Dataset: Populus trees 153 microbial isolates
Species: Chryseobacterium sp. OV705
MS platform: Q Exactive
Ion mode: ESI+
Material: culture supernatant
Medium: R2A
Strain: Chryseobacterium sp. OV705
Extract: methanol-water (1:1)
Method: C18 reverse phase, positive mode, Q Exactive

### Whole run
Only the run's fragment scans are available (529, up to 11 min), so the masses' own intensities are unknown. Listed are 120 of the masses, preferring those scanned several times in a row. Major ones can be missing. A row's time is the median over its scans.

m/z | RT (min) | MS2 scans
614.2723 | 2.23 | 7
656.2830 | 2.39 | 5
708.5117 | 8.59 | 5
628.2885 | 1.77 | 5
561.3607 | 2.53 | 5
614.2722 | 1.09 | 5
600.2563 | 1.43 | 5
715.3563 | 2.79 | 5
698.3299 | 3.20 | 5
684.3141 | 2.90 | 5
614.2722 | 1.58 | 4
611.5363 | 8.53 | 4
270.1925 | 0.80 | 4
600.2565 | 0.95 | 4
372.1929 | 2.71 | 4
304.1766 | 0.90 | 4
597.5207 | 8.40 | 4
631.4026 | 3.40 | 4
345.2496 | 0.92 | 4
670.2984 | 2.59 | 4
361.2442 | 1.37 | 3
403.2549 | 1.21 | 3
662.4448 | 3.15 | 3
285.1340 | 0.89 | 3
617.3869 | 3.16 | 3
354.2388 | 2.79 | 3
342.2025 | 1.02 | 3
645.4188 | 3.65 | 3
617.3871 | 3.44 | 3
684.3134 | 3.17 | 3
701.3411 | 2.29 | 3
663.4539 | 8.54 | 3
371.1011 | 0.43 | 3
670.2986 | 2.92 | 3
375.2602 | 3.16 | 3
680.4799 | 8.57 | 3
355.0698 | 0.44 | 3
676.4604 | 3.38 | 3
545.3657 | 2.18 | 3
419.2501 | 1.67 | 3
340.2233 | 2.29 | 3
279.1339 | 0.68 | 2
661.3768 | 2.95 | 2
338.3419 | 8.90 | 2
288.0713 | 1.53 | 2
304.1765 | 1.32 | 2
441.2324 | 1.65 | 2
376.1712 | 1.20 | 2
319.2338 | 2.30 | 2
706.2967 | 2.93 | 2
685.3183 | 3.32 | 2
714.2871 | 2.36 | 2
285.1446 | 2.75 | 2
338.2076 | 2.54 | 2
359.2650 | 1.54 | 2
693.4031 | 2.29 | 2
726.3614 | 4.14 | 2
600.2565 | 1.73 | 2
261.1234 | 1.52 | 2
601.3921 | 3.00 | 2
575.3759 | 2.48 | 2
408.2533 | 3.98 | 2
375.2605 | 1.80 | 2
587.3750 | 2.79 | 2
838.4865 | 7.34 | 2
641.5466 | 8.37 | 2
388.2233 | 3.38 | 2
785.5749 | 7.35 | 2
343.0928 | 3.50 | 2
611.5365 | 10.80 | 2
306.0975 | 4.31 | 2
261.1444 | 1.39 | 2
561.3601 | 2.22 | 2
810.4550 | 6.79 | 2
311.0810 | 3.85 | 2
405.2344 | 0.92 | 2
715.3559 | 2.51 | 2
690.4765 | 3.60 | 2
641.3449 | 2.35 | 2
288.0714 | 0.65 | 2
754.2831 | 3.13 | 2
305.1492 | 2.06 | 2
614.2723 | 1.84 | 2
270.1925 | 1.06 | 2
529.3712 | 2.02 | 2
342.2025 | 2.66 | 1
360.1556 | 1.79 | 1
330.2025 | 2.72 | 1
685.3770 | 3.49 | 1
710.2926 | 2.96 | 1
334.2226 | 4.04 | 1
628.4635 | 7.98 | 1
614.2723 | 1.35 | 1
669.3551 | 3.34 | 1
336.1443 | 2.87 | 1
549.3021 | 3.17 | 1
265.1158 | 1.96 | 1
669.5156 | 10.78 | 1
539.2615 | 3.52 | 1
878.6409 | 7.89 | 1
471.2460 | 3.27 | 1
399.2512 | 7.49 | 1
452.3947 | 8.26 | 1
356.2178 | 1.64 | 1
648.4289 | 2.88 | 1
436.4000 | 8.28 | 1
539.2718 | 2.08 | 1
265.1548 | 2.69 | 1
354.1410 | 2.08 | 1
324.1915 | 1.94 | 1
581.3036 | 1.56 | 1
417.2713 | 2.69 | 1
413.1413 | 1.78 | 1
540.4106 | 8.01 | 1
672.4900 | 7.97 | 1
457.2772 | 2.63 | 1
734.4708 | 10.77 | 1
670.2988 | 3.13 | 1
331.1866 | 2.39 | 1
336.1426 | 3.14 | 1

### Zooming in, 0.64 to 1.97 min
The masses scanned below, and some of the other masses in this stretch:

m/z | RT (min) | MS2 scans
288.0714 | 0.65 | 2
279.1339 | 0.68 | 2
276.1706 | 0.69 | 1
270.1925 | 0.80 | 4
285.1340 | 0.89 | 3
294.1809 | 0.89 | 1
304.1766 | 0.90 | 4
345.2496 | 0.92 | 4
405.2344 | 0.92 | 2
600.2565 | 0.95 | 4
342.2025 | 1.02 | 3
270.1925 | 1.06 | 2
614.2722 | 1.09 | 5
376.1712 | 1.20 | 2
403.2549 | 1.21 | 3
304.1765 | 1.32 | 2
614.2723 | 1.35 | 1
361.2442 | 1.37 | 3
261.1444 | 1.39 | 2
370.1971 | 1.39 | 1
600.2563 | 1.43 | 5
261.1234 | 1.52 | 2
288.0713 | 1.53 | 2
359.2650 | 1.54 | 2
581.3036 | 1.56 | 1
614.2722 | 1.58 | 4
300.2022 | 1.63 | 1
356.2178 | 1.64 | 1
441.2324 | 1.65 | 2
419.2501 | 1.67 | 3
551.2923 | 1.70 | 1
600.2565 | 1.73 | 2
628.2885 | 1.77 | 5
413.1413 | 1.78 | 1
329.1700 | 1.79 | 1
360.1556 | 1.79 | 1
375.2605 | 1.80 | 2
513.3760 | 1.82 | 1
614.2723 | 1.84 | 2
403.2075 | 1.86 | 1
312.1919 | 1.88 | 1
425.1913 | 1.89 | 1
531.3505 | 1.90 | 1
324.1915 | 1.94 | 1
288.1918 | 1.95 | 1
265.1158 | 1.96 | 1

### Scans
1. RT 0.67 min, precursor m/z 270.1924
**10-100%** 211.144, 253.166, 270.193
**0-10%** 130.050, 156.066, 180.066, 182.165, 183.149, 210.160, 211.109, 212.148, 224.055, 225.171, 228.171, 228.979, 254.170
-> Likely formula C12H23N5O2 ([M+H]+, ion C12H24N5O2+). Estimated probability 0.99.
Chance of each structure for C12H23N5O2 [M+H]+: cyclo(L-Leu-Arg), CC(C)CC1NC(=O)C(CCCNC(=N)N)NC1=O (0.43); CCC(C)C1NC(=O)C(CCCNC(=N)N)NC1=O (in silico) (0.04); something else (0.53)
Peak assignments: 270.193 precursor; 253.166 C12H21N4O2+ loss of NH3; 211.144 C11H19N2O2+ loss of CH5N3; 183.149 C10H19N2O+ loss of C2H5N3O

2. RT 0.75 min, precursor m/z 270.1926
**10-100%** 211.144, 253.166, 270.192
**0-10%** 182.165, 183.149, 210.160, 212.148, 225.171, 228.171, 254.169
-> Likely formula C12H23N5O2 ([M+H]+, ion C12H24N5O2+). Estimated probability 0.99. Likely class: Carboxylic acids and derivatives.
Chance of each structure for C12H23N5O2 [M+H]+: cyclo(L-Leu-Arg), CC(C)CC1NC(=O)C(CCCNC(=N)N)NC1=O (0.43); CCC(C)C1NC(=O)C(CCCNC(=N)N)NC1=O (in silico) (0.04); something else (0.53)
Peak assignments: 270.192 precursor; 253.166 C12H21N4O2+ loss of NH3; 211.144 C11H19N2O2+ loss of CH5N3; 210.160 C11H20N3O+ loss of CH4N2O; 183.149 C10H19N2O+ loss of C2H5N3O

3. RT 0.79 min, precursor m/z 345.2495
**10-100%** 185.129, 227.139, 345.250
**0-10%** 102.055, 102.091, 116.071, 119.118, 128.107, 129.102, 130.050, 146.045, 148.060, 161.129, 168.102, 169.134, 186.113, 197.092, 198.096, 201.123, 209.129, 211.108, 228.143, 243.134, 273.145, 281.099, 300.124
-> Likely formula C16H32N4O4 ([M+H]+, ion C16H33N4O4+). Estimated probability 0.96.
Chance of each structure for C16H32N4O4 [M+H]+: CC(=O)NCCCCCNC(=O)CCC(=O)N(O)CCCCCN (in silico) (0.19); something else (0.81)
Peak assignments: 345.250 precursor; 227.139 C11H19N2O3+ loss of C5H14N2O; 201.123 C9H17N2O3+ loss of C7H16N2O; 185.129 C9H17N2O2+ loss of C7H16N2O2; 168.102 C9H14NO2+ loss of C7H19N3O2; 128.107 C7H14NO+

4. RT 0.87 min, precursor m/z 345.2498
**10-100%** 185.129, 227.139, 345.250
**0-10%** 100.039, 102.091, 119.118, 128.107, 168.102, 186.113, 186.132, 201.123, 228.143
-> Likely formula C16H32N4O4 ([M+H]+, ion C16H33N4O4+). Estimated probability 0.97.
Chance of each structure for C16H32N4O4 [M+H]+: CC(=O)NCCCCCNC(=O)CCC(=O)N(O)CCCCCN (in silico) (0.19); something else (0.81)
Peak assignments: 345.250 precursor; 227.139 C11H19N2O3+ loss of C5H14N2O; 201.123 C9H17N2O3+ loss of C7H16N2O; 185.129 C9H17N2O2+ loss of C7H16N2O2; 128.107 C7H14NO+

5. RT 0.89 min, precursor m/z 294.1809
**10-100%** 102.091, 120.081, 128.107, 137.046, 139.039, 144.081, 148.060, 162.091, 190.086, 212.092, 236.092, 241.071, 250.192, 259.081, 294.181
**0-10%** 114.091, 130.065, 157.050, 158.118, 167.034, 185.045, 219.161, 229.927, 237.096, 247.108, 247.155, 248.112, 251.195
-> Losses from the precursor: CO2 to 250.192. By mass alone: 158.118 C8H16NO2+, 144.081 C10H10N+, 139.039 C7H7O3+, 128.107 C7H14NO+, 120.081 C8H10N+, 102.091 C5H12NO+. Often a marker: 120.081 (phenylalanine immonium); isomers are possible.

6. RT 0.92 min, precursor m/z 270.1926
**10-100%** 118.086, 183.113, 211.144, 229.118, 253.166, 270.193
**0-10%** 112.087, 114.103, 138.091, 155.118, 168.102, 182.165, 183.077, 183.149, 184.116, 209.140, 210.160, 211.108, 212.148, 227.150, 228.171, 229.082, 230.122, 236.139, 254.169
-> Likely formula C12H23N5O2 ([M+H]+, ion C12H24N5O2+). Estimated probability 0.96.
Chance of each structure for C12H23N5O2 [M+H]+: cyclo(L-Leu-Arg), CC(C)CC1NC(=O)C(CCCNC(=N)N)NC1=O (0.50); CCC(C)C1NC(=O)C(CCCNC(=N)N)NC1=O (in silico) (0.06); something else (0.44)
Peak assignments: 270.193 precursor; 253.166 C12H21N4O2+ loss of NH3; 211.144 C11H19N2O2+ loss of CH5N3; 210.160 C11H20N3O+ loss of CH4N2O; 183.149 C10H19N2O+ loss of C2H5N3O; 183.113 C9H15N2O2+ loss of C3H9N3; 118.086 C5H12NO2+ loss of C7H12N4

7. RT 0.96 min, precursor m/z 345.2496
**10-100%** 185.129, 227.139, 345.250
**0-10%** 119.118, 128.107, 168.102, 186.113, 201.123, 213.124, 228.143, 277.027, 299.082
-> Likely formula C16H32N4O4 ([M+H]+, ion C16H33N4O4+). Estimated probability 0.97.
Chance of each structure for C16H32N4O4 [M+H]+: CC(=O)NCCCCCNC(=O)CCC(=O)N(O)CCCCCN (in silico) (0.19); something else (0.81)
Peak assignments: 345.250 precursor; 227.139 C11H19N2O3+ loss of C5H14N2O; 201.123 C9H17N2O3+ loss of C7H16N2O; 185.129 C9H17N2O2+ loss of C7H16N2O2; 128.107 C7H14NO+

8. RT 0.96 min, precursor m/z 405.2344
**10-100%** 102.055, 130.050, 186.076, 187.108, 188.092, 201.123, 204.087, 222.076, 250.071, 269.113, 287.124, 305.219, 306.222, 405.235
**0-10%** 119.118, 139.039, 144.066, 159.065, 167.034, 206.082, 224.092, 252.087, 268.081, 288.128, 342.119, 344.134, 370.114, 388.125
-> Likely formula C17H32N4O7 ([M+H]+, ion C17H33N4O7+). Estimated probability 0.95.
Chance of each structure for C17H32N4O7 [M+H]+: NCCCCCN(O)C(=O)CCC(=O)NCCCCN(O)C(=O)CCC(=O)O (in silico) (0.18); something else (0.82)
Peak assignments: 405.235 precursor; 305.219 C13H29N4O4+ loss of C4H4O3; 287.124 C12H19N2O6+ loss of C5H14N2O; 222.076 C11H12NO4+; 206.082 C11H12NO3+; 204.087 C8H14NO5+; 201.123 C9H17N2O3+; 188.092 C8H14NO4+; 187.108 C8H15N2O3+; 186.076 C8H12NO4+; 167.034 C8H7O4+; 159.065 C7H11O4+; 144.066 C6H10NO3+; 139.039 C7H7O3+; 130.050 C5H8NO3+; 119.118 C5H15N2O+; 102.055 C4H8NO2+

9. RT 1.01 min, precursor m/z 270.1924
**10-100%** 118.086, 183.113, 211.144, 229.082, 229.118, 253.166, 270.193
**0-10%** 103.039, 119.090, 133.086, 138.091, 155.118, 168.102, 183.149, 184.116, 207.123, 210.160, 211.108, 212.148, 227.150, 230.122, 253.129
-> Likely formula C12H23N5O2 ([M+H]+, ion C12H24N5O2+). Estimated probability 0.95.
Chance of each structure for C12H23N5O2 [M+H]+: cyclo(L-Leu-Arg), CC(C)CC1NC(=O)C(CCCNC(=N)N)NC1=O (0.50); CCC(C)C1NC(=O)C(CCCNC(=N)N)NC1=O (in silico) (0.06); something else (0.44)
Peak assignments: 270.193 precursor; 253.166 C12H21N4O2+ loss of NH3; 211.144 C11H19N2O2+ loss of CH5N3; 183.113 C9H15N2O2+ loss of C3H9N3; 118.086 C5H12NO2+ loss of C7H12N4

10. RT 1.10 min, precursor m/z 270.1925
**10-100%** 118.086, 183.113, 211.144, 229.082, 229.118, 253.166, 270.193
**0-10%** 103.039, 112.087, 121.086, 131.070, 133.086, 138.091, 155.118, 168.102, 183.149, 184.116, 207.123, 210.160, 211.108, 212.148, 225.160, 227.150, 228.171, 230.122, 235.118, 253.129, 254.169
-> Likely formula C12H23N5O2 ([M+H]+, ion C12H24N5O2+). Estimated probability 0.95.
Chance of each structure for C12H23N5O2 [M+H]+: cyclo(L-Leu-Arg), CC(C)CC1NC(=O)C(CCCNC(=N)N)NC1=O (0.50); CCC(C)C1NC(=O)C(CCCNC(=N)N)NC1=O (in silico) (0.06); something else (0.44)
Peak assignments: 270.193 precursor; 253.166 C12H21N4O2+ loss of NH3; 211.144 C11H19N2O2+ loss of CH5N3; 210.160 C11H20N3O+ loss of CH4N2O; 183.149 C10H19N2O+ loss of C2H5N3O; 183.113 C9H15N2O2+ loss of C3H9N3; 118.086 C5H12NO2+ loss of C7H12N4

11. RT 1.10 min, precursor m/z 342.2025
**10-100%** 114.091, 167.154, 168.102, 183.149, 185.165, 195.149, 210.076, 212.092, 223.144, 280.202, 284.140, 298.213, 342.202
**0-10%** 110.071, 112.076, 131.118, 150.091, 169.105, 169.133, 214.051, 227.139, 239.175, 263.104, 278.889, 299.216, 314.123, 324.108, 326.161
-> Best ion formula, uncertain: C16H28N3O5+. Estimated probability 0.82.
Peak assignments: 342.202 precursor; 298.213 C15H28N3O3+ loss of CO2; 280.202 C15H26N3O2+ loss of CH2O3; 239.175 C13H23N2O2+ loss of C3H5NO3; 227.139 C11H19N2O3+ loss of C5H9NO2; 223.144 C12H19N2O2+ loss of C4H9NO3; 212.092 C10H14NO4+ loss of C6H14N2O; 210.076 C10H12NO4+ loss of C6H16N2O; 195.149 C11H19N2O+ loss of C5H9NO4; 185.165 C10H21N2O+ loss of C6H7NO4; 183.149 C10H19N2O+ loss of C6H9NO4; 169.133 C9H17N2O+ loss of C7H11NO4; 168.102 C9H14NO2+ loss of C7H14N2O3; 167.154 C10H19N2+ loss of C6H9NO5; 150.091 C9H12NO+ loss of C7H16N2O4; 131.118 C6H15N2O+; 114.091 C6H12NO+; 112.076 C6H10NO+

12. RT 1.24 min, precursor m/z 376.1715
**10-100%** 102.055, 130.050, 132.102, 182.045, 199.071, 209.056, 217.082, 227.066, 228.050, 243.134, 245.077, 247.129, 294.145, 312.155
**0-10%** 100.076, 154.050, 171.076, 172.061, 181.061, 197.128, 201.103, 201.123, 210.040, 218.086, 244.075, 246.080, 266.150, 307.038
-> Likely formula C15H25N3O8 ([M+H]+, ion C15H26N3O8+). Estimated probability 1.00.
Peak assignments: 312.155 C14H22N3O5+ loss of CH2O2 + H2O; 294.145 C14H20N3O4+; 247.129 C10H19N2O5+ loss of C5H7NO3; 245.077 C9H13N2O6+ loss of C6H13NO2; 243.134 C11H19N2O4+ loss of C4H7NO4; 228.050 C9H10NO6+ loss of C6H16N2O2; 227.066 C9H11N2O5+ loss of C6H15NO3; 217.082 C8H13N2O5+ loss of C7H13NO3; 201.123 C9H17N2O3+ loss of C6H9NO5; 201.103 C12H13N2O+; 199.071 C8H11N2O4+ loss of C7H15NO4; 197.128 C10H17N2O2+ loss of C5H9NO6; 182.045 C8H8NO4+ loss of C7H18N2O4; 181.061 C8H9N2O3+ loss of C7H17NO5; 172.061 C7H10NO4+; 132.102 C6H14NO2+; 130.050 C5H8NO3+; 102.055 C4H8NO2+; 100.076 C5H10NO+

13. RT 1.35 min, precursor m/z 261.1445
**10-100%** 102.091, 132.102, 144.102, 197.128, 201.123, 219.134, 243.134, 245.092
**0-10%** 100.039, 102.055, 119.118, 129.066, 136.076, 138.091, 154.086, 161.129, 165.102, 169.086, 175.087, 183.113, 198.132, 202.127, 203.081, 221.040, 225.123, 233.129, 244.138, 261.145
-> Likely formula C11H20N2O5 ([M+H]+, ion C11H21N2O5+). Estimated probability 0.99.
Chance of each structure for C11H20N2O5 [M+H]+: CC(=O)N(O)CCCCCNC(=O)CCC(=O)O (in silico) (0.20); something else (0.80)
Peak assignments: 261.145 precursor; 243.134 C11H19N2O4+ loss of H2O; 219.134 C9H19N2O4+ loss of C2H2O; 201.123 C9H17N2O3+ loss of C2H4O2; 197.128 C10H17N2O2+ loss of CH2O2 + H2O; 165.102 C9H13N2O+; 161.129 C7H17N2O2+ loss of C4H4O3; 154.086 C8H12NO2+ loss of C3H9NO3; 144.102 C7H14NO2+ loss of C4H7NO3; 136.076 C8H10NO+; 132.102 C6H14NO2+ loss of C5H7NO3; 119.118 C5H15N2O+ loss of C6H6O4; 102.091 C5H12NO+ loss of C6H9NO4; 100.039 C4H6NO2+ loss of C7H15NO3

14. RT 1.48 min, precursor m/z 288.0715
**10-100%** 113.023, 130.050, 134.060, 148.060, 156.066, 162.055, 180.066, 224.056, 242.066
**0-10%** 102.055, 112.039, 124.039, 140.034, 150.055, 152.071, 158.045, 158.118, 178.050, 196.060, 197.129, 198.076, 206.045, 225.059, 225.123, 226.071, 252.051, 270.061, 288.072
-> Ion formula C11H14NO8+; adduct and structure open. Estimated probability 1.00.
Peak assignments: 288.072 precursor; 270.061 C11H12NO7+ loss of H2O; 242.066 C10H12NO6+ loss of CH2O2; 224.056 C10H10NO5+ loss of CH2O2 + H2O; 206.045 C10H8NO4+; 196.060 C9H10NO4+ loss of C2H4O4; 180.066 C9H10NO3+ loss of C2H4O5; 178.050 C9H8NO3+ loss of C2H6O5; 162.055 C9H8NO2+ loss of C2H6O6; 158.045 C6H8NO4+ loss of C5H6O4; 156.066 C7H10NO3+ loss of C4H4O5; 150.055 C8H8NO2+ loss of C3H6O6; 148.060 C5H10NO4+ loss of C6H4O4; 134.060 C8H8NO+ loss of C3H6O7; 130.050 C5H8NO3+ loss of C6H6O5; 124.039 C6H6NO2+ loss of C5H8O6; 113.023 C5H5O3+ loss of C6H9NO5; 102.055 C4H8NO2+ loss of C7H6O6

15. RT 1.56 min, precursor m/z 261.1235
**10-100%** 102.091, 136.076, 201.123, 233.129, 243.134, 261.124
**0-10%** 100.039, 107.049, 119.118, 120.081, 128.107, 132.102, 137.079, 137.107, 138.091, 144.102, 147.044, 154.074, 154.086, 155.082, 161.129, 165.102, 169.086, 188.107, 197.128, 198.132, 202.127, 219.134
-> cyclo(tyrosyl-prolyl), O=C1NC(Cc2ccc(O)cc2)C(=O)N2CCCC12 or a close isomer (C14H16N2O3, [M+H]+). Estimated probability 0.96.
Chance of each structure for C14H16N2O3 [M+H]+: cyclo(tyrosyl-prolyl), O=C1NC(Cc2ccc(O)cc2)C(=O)N2CCCC12 (0.50); something else (0.50)
Peak assignments: 261.124 precursor; 233.129 C13H17N2O2+ loss of CO; 165.102 C9H13N2O+ loss of C5H4O2; 155.082 C7H11N2O2+ loss of C7H6O; 154.086 C8H12NO2+ loss of C6H5NO; 147.044 C9H7O2+ loss of C5H10N2O; 136.076 C8H10NO+ loss of C6H7NO2; 107.049 C7H7O+ loss of C7H10N2O2; 102.091 C5H12NO+ loss of C9H5NO2; 100.039 C4H6NO2+ loss of C10H11NO

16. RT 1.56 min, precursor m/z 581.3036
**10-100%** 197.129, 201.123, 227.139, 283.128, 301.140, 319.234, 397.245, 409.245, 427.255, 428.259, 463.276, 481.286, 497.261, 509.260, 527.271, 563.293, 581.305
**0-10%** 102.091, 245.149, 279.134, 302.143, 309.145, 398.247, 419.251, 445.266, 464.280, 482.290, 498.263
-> Likely formula C24H44N4O12 ([M+H]+, ion C24H45N4O12+). Estimated probability 0.87.
Chance of each structure for C24H44N4O12 [M+H]+: O=C(O)CCC(=O)N(O)CCCCCNC(=O)CCC(=O)N(O)CCCCCNCC1(O)OC(CO)C(O)C1O (in silico) (0.16); something else (0.84)
Peak assignments: 581.305 precursor; 563.293 C24H43N4O11+ loss of H2O; 527.271 C24H39N4O9+ loss of 3 H2O; 481.286 C20H41N4O9+ loss of C4H4O3; 463.276 C20H39N4O8+ loss of C4H6O4; 419.251 C18H35N4O7+ loss of C6H10O5; 409.245 C22H35NO6+•; 319.234 C14H31N4O4+; 309.145 C15H21N2O5+; 301.140 C13H21N2O6+; 283.128 C13H19N2O5+; 279.134 C14H19N2O4+; 245.149 C11H21N2O4+; 227.139 C11H19N2O3+; 201.123 C9H17N2O3+; 197.129 C10H17N2O2+; 102.091 C5H12NO+

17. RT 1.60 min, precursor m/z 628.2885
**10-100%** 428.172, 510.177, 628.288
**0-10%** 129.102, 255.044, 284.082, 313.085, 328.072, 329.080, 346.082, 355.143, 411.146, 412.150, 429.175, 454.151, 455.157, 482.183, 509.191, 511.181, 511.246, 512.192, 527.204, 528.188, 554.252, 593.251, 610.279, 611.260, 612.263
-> Best formula C30H38FN7O7 as [M+H]+; not identified further.
Peak assignments: 628.288 precursor; 611.260 C30H36FN6O7+ loss of NH3; 610.279 C30H37FN7O6+ loss of H2O; 593.251 C30H34FN6O6+ loss of H2O + NH3; 528.188 C25H27FN5O7+ loss of C5H12N2; 527.204 C25H28FN6O6+ loss of C5H11NO; 512.192 C25H27FN5O6+ loss of C5H12N2O; 510.177 C25H25FN5O6+ loss of C5H14N2O; 454.151 C22H21FN5O5+ loss of C8H18N2O2; 411.146 C21H20FN4O4+; 355.143 C23H19N2O2+; 346.082 C19H12N3O4+; 328.072 C19H10N3O3+; 129.102 C6H13N2O+

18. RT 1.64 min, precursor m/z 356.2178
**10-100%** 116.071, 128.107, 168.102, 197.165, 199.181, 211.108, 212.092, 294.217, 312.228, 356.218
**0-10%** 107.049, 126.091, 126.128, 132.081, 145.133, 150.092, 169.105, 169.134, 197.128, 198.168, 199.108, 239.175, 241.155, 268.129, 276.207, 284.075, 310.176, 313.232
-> Likely formula C17H29N3O5 ([M+H]+, ion C17H30N3O5+). Estimated probability 0.75.
Peak assignments: 356.218 precursor; 312.228 C16H30N3O3+ loss of CO2; 294.217 C16H28N3O2+ loss of CH2O3; 239.175 C13H23N2O2+ loss of C4H7NO3; 212.092 C10H14NO4+ loss of C7H16N2O; 211.108 C10H15N2O3+ loss of C7H15NO2; 199.181 C11H23N2O+ loss of C6H7NO4; 199.108 C9H15N2O3+ loss of C8H15NO2; 197.165 C11H21N2O+ loss of C6H9NO4; 169.134 C9H17N2O+ loss of C8H13NO4; 168.102 C9H14NO2+ loss of C8H16N2O3; 150.092 C9H12NO+; 145.133 C7H17N2O+; 128.107 C7H14NO+; 126.128 C8H16N+; 126.091 C7H12NO+; 116.071 C5H10NO2+; 107.049 C7H7O+

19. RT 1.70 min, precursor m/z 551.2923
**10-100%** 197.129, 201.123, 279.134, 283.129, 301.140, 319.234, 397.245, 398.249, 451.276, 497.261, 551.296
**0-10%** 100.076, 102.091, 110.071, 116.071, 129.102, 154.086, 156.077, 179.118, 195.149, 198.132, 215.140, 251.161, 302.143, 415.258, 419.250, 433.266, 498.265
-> Likely formula C23H42N4O11 ([M+H]+, ion C23H43N4O11+). Estimated probability 0.85.
Peak assignments: 551.296 precursor; 497.261 C23H37N4O8+ loss of 3 H2O; 451.276 C19H39N4O8+ loss of C4H4O3; 433.266 C19H37N4O7+ loss of C4H6O4; 319.234 C14H31N4O4+; 301.140 C13H21N2O6+; 283.129 C13H19N2O5+; 279.134 C14H19N2O4+; 251.161 C10H23N2O5+; 201.123 C9H17N2O3+; 197.129 C10H17N2O2+; 179.118 C10H15N2O+; 156.077 C6H10N3O2+; 154.086 C8H12NO2+; 129.102 C6H13N2O+; 110.071 C5H8N3+; 102.091 C5H12NO+

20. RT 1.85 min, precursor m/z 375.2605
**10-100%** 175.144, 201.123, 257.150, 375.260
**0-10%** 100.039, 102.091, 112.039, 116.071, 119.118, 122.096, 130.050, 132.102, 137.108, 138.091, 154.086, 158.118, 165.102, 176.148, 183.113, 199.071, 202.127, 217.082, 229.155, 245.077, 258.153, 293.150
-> Likely formula C17H34N4O5 ([M+H]+, ion C17H35N4O5+). Estimated probability 0.97.
Chance of each structure for C17H34N4O5 [M+H]+: CCC(=O)N(O)CCCCCNC(=O)CCC(=O)N(O)CCCCCN (in silico) (0.19); something else (0.81)
Peak assignments: 375.260 precursor; 257.150 C12H21N2O4+ loss of C5H14N2O; 217.082 C8H13N2O5+ loss of C9H22N2; 201.123 C9H17N2O3+ loss of C8H18N2O2; 175.144 C8H19N2O2+; 165.102 C9H13N2O+; 154.086 C8H12NO2+; 102.091 C5H12NO+; 100.039 C4H6NO2+

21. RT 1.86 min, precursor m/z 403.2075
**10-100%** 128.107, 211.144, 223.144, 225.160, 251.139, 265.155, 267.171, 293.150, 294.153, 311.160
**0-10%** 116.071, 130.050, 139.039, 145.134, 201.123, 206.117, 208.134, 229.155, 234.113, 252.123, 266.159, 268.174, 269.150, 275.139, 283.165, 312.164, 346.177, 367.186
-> Likely formula C18H30N2O8 ([M+H]+, ion C18H31N2O8+). Estimated probability 0.84.
Peak assignments: 311.160 C15H23N2O5+ loss of C3H8O3; 293.150 C15H21N2O4+; 269.150 C13H21N2O4+ loss of C5H10O4; 267.171 C14H23N2O3+ loss of C4H8O5; 265.155 C14H21N2O3+ loss of C4H10O5; 251.139 C13H19N2O3+ loss of C5H12O5; 229.155 C11H21N2O3+ loss of C7H10O5; 225.160 C12H21N2O2+ loss of C6H10O6; 223.144 C12H19N2O2+ loss of C6H12O6; 211.144 C11H19N2O2+ loss of C7H12O6; 208.134 C12H18NO2+ loss of C6H13NO6; 128.107 C7H14NO+

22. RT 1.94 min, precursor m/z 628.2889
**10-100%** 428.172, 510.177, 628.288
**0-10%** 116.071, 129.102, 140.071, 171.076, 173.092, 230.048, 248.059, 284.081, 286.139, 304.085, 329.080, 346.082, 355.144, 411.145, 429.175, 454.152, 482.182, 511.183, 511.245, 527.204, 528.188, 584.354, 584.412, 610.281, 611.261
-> Best formula C30H38FN7O7 as [M+H]+; not identified further.
Peak assignments: 628.288 precursor; 611.261 C30H36FN6O7+ loss of NH3; 610.281 C30H37FN7O6+ loss of H2O; 528.188 C25H27FN5O7+ loss of C5H12N2; 527.204 C25H28FN6O6+ loss of C5H11NO; 510.177 C25H25FN5O6+ loss of C5H14N2O; 454.152 C22H21FN5O5+ loss of C8H18N2O2; 411.145 C23H23O7+; 355.144 C23H19N2O2+; 304.085 C13H11FN5O3+; 286.139 C12H20N3O5+; 284.081 C18H10N3O+; 248.059 C12H9FN2O3+•; 173.092 C7H13N2O3+; 171.076 C7H11N2O3+; 140.071 C7H10NO2+; 129.102 C6H13N2O+; 116.071 C5H10NO2+

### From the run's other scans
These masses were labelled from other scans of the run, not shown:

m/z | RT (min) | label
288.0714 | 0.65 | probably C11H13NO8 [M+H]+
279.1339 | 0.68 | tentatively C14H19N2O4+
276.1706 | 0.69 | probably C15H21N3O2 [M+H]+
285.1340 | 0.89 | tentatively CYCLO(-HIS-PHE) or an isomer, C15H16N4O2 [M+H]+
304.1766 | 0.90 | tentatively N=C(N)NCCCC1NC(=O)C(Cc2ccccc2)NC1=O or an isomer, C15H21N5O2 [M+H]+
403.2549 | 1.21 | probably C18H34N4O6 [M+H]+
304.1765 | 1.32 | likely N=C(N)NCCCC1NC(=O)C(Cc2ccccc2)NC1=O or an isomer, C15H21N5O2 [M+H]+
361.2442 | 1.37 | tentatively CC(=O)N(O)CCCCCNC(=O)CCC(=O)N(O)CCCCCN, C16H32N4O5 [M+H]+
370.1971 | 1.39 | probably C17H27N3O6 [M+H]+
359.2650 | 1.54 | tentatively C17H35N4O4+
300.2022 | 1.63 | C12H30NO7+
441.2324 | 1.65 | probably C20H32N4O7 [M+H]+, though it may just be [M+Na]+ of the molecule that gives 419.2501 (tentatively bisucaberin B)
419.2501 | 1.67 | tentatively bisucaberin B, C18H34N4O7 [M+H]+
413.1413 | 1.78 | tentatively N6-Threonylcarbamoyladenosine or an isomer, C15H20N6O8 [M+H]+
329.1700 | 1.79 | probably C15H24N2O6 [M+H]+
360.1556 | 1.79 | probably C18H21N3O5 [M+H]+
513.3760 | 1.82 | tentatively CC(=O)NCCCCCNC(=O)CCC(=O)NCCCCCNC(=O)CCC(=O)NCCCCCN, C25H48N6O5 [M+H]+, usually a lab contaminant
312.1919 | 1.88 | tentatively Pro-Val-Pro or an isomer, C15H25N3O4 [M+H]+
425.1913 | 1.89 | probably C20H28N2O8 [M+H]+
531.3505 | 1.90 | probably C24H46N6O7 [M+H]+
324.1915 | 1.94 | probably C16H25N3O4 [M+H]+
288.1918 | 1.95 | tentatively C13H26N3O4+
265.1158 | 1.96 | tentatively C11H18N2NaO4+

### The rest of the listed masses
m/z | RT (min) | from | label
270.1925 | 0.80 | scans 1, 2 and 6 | probably C12H23N5O2 [M+H]+
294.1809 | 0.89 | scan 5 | unknown
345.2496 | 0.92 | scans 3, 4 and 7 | probably C16H32N4O4 [M+H]+
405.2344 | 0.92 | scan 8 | probably C17H32N4O7 [M+H]+
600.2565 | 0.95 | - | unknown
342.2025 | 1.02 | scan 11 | tentatively C16H28N3O5+
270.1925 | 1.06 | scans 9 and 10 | probably C12H23N5O2 [M+H]+
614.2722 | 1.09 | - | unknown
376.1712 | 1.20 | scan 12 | probably C15H25N3O8 [M+H]+
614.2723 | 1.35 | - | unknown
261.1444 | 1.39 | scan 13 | probably C11H20N2O5 [M+H]+
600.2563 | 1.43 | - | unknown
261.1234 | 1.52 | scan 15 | cyclo(tyrosyl-prolyl) or an isomer, C14H16N2O3 [M+H]+
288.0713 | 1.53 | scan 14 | C11H14NO8+
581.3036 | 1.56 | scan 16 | probably C24H44N4O12 [M+H]+
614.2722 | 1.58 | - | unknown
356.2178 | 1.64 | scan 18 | probably C17H29N3O5 [M+H]+
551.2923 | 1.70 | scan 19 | probably C23H42N4O11 [M+H]+
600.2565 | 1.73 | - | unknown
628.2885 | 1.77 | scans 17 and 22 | probably C30H38FN7O7 [M+H]+
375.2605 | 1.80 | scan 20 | probably C17H34N4O5 [M+H]+
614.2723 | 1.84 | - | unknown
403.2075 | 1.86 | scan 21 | probably C18H30N2O8 [M+H]+